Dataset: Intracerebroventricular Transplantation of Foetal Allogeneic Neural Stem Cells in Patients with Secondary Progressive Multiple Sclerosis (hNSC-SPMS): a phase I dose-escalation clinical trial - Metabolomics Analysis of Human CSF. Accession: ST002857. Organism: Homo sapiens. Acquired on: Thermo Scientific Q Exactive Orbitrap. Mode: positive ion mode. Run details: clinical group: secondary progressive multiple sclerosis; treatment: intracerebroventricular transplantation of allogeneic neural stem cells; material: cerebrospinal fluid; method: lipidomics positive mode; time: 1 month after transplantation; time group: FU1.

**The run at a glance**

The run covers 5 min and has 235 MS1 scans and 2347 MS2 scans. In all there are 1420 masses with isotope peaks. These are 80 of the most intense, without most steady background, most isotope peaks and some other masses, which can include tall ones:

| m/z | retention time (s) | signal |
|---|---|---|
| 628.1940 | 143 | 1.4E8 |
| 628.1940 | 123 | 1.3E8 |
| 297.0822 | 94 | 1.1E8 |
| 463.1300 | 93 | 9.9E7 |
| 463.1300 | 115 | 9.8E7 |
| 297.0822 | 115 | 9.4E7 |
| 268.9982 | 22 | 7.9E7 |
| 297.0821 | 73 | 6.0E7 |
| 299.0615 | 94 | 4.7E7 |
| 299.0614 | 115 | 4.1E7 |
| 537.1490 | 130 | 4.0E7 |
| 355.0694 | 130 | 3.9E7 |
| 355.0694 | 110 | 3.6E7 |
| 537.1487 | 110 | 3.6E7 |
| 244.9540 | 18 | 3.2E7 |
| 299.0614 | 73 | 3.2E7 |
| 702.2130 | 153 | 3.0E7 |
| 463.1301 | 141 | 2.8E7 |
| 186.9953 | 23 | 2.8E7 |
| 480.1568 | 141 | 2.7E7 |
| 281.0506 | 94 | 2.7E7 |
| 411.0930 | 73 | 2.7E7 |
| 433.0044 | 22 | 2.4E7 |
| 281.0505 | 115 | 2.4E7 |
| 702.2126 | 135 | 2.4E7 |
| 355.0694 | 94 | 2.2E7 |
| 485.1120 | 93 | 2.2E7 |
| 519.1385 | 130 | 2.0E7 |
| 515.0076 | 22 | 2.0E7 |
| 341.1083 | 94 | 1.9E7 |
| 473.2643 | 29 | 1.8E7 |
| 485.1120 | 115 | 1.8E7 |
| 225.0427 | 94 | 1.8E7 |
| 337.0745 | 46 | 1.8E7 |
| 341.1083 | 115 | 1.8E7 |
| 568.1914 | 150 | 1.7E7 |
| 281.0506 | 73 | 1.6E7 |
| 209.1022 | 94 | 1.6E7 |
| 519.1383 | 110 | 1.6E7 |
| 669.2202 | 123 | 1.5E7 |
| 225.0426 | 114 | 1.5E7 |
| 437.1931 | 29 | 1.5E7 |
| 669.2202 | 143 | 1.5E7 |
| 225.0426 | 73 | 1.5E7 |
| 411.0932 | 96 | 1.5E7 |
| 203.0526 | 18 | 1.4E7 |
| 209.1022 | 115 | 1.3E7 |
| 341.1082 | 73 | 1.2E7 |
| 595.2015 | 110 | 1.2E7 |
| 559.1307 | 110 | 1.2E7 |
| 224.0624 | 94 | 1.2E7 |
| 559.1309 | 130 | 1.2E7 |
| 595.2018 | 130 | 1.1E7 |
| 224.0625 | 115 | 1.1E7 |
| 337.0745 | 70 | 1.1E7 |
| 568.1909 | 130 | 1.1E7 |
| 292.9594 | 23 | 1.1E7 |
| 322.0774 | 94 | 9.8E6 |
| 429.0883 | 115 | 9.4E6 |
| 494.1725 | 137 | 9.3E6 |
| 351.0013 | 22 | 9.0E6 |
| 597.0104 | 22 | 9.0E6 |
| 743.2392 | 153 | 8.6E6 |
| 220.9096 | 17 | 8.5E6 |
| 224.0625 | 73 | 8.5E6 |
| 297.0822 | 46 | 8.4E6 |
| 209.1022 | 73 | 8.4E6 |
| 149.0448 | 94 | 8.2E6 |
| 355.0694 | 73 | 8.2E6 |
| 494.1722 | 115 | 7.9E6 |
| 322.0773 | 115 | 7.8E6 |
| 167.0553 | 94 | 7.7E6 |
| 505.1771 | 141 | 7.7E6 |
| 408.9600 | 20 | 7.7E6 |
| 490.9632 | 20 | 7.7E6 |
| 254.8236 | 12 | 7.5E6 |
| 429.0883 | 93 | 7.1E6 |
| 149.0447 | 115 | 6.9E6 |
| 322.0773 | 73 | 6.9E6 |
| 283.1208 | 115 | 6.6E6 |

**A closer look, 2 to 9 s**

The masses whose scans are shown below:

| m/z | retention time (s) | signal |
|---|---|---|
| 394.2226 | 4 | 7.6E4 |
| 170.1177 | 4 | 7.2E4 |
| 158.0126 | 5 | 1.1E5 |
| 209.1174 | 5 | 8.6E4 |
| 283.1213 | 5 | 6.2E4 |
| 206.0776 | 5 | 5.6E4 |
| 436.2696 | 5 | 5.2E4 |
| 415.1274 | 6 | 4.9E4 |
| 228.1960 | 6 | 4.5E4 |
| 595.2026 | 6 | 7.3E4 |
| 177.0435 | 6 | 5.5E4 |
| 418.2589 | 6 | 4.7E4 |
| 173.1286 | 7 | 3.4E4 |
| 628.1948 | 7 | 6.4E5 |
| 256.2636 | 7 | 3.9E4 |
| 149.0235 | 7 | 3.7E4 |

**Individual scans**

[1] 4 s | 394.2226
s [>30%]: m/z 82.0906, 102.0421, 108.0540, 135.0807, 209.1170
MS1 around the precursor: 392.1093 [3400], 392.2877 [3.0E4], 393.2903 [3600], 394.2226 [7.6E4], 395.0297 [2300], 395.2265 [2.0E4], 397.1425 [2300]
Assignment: [M+NH4]+ of C21H28O6, probably Bisphenol A bis(2,3-dihydroxypropyl) ether, CC(C)(c1ccc(OCC(O)CO)cc1)c1ccc(OCC(O)CO)cc1. Confidence 0.81.
Chance of each structure for C21H28O6 [M+NH4]+:
Bisphenol A bis(2,3-dihydroxypropyl) ether, CC(C)(c1ccc(OCC(O)CO)cc1)c1ccc(OCC(O)CO)cc1, p=81%
CC(C)(c1ccc(OCCOCO)cc1)c1ccc(OCCOCO)cc1, p=5%
other, p=14%
Peak formulas, by exact mass:
209.1170 C12H17O3+ (*C(C)(C)c1ccc(OCC(O)CO)cc1)
135.0807 C9H11O+

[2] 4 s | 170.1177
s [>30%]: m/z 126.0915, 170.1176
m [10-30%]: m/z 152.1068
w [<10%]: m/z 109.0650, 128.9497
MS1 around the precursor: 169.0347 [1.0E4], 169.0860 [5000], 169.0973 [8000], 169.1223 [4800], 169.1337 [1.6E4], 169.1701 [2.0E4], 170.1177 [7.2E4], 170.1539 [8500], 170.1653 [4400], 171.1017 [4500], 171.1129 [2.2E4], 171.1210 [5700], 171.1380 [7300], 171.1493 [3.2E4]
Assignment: Likely formula C9H15NO2 ([M+H]+, ion C9H16NO2+). Confidence 0.73.
Peak formulas, by exact mass:
170.1176 precursor
152.1068 C9H14NO+ loss of H2O
126.0915 C7H12NO+ loss of C2H4O
109.0650 C7H9O+ loss of C2H7NO

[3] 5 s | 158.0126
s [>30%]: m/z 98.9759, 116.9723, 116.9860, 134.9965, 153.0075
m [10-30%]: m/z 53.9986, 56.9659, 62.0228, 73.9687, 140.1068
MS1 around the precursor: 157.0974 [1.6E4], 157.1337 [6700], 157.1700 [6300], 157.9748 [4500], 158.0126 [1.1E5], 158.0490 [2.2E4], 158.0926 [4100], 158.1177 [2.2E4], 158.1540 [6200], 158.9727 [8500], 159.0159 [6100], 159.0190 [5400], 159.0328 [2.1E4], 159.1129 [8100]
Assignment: Likely inorganic or metal-containing ion. Confidence 0.80.

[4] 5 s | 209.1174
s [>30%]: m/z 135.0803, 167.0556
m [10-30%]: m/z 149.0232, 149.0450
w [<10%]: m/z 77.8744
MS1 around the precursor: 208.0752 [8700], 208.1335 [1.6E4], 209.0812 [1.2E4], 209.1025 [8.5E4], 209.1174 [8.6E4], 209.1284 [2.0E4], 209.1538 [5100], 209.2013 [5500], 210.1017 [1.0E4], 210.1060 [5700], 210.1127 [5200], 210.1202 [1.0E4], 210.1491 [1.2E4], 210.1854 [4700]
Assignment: Tentative composition C12H17O3+. Possibly formed in the source. Some main peaks are unassigned, so the spectrum may be mixed. The spectrum may be mixed.

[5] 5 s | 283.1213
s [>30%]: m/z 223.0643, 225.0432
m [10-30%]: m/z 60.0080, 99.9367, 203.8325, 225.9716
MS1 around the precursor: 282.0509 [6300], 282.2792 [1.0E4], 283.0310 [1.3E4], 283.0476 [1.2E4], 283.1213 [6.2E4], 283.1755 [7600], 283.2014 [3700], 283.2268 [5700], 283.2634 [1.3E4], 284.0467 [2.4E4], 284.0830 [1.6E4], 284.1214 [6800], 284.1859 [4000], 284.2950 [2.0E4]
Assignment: Likely siloxane background ion. This scan alone may not settle the call. Confidence 0.93. The spectrum may be mixed.

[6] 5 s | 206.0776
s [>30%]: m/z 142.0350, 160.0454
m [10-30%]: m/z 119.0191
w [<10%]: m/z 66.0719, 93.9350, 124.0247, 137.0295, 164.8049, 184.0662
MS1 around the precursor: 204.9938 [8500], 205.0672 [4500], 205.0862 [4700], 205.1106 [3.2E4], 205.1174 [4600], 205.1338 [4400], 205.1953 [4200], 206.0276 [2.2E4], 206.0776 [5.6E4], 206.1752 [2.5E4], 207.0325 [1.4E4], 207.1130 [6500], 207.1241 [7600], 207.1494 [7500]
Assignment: Likely magnesium adduct ion: MgC8H12N3O2+. Confidence 0.63. The spectrum may be mixed.

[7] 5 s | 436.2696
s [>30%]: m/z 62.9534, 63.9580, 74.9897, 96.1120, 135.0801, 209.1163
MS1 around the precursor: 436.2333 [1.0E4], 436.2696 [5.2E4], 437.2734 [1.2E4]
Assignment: Tentative composition C24H38NO6+. This scan alone may not settle the call. Some main peaks are unassigned, so the spectrum may be mixed.

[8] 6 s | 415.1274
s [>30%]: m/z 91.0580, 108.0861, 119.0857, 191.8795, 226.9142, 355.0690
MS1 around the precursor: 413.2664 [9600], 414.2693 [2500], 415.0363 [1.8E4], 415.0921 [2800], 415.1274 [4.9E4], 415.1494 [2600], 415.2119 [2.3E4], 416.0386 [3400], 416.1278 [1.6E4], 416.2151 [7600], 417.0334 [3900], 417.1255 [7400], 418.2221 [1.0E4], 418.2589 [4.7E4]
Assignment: Likely siloxane background ion. This scan alone may not settle the call. Confidence 0.93.

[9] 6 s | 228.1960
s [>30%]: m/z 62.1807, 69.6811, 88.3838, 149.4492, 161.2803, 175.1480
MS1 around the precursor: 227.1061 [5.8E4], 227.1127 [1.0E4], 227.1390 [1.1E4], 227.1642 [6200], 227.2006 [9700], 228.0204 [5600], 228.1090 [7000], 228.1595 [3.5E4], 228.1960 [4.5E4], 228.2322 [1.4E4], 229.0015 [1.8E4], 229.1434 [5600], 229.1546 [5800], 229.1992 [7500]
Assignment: The ion is C13H26NO2+. This scan alone may not settle the call. Some main peaks are unassigned, so the spectrum may be mixed. The spectrum may be mixed.

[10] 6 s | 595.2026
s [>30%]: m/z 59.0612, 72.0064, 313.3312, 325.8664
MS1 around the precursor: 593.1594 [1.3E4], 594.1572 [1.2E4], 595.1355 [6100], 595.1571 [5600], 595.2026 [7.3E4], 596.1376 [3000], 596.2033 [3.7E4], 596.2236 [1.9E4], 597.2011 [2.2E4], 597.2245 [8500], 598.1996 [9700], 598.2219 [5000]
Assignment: Tentative composition C28H28N8NaO6+. Confidence 0.54.
Peak formulas, by exact mass:
59.0612 C2H7N2+

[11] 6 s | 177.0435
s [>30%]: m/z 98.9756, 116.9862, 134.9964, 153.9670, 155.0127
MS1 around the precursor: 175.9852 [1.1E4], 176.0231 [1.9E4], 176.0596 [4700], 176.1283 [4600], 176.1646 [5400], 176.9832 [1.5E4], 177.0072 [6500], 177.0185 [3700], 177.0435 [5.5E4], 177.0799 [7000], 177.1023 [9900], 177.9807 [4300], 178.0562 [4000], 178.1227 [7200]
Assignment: Likely calcium adduct ion: CaC5H13O4+. Confidence 0.82.

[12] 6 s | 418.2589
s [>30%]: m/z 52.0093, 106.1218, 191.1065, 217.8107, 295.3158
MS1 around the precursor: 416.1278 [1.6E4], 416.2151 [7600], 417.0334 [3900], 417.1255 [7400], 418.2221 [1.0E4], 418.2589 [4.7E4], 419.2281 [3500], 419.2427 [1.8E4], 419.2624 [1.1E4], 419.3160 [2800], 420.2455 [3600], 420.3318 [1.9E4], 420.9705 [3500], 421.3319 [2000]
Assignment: Tentative composition C24H36NO5+. Some main peaks are unassigned, so the spectrum may be mixed.

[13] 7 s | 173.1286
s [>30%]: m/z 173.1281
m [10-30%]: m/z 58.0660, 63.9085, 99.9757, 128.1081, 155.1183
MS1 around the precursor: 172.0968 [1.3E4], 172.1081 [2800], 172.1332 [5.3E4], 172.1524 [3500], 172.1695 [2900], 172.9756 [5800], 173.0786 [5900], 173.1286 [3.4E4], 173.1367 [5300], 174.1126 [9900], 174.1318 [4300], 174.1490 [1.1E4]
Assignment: Tentative composition C8H17N2O2+. Confidence 0.89.
Peak formulas, by exact mass:
173.1281 precursor
155.1183 C8H15N2O+ loss of H2O
128.1081 C7H14NO+ loss of CH3NO
58.0660 C3H8N+ loss of C5H9NO2

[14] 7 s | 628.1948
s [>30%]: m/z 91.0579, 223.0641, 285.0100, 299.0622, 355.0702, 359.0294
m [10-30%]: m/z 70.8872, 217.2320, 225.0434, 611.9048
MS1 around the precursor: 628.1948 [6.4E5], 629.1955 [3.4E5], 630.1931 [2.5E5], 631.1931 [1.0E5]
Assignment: Likely siloxane background ion. Confidence 0.95.

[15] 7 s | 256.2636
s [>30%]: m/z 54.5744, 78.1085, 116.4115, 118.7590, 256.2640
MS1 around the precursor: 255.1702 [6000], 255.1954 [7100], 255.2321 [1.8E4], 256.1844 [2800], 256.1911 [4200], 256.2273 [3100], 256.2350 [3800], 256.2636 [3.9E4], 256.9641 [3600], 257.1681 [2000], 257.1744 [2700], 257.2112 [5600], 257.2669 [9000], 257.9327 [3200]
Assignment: Tentative composition C16H34NO+. This scan alone may not settle the call. Some main peaks are unassigned, so the spectrum may be mixed.

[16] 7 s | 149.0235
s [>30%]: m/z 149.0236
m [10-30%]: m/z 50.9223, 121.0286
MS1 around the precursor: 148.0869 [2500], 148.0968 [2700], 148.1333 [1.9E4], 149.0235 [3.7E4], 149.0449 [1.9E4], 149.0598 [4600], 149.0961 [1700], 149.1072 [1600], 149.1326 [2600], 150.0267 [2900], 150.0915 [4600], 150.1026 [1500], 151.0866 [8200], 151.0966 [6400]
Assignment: The ion is C8H5O3+. This scan alone may not settle the call. Confidence 0.98.
Peak formulas, by exact mass:
149.0236 precursor
121.0286 C7H5O2+ loss of CO

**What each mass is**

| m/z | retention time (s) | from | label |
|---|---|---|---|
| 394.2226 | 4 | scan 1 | likely Bisphenol A bis(2,3-dihydroxypropyl) ether, C21H28O6 [M+NH4]+, usually a lab contaminant |
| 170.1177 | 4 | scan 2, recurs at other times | probably C9H15NO2 [M+H]+ (perhaps background, or a peak's tail) |
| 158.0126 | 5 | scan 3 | probably an inorganic or metal-containing ion |
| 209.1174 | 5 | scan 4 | tentatively C12H17O3+ (the spectrum may be mixed) |
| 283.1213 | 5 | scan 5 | probably a siloxane background ion |
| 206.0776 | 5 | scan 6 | probably a magnesium adduct ion |
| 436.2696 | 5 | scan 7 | tentatively C24H38NO6+ (the spectrum may be mixed) |
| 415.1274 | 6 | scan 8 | probably a siloxane background ion |
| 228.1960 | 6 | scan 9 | probably C13H26NO2+ (the spectrum may be mixed) |
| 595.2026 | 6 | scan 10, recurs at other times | tentatively C28H28N8NaO6+ (perhaps background, or a peak's tail) |
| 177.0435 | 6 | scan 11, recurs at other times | probably a calcium adduct ion (perhaps background, or a peak's tail) |
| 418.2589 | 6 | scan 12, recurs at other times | tentatively C24H36NO5+ (the spectrum may be mixed) (perhaps background, or a peak's tail) |
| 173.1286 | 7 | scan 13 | tentatively C8H17N2O2+ |
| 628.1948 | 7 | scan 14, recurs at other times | probably a siloxane background ion (perhaps background, or a peak's tail) |
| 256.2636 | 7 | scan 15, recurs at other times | tentatively C16H34NO+ (the spectrum may be mixed) (perhaps background, or a peak's tail) |
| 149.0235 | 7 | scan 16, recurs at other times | probably C8H5O3+ (perhaps background, or a peak's tail) |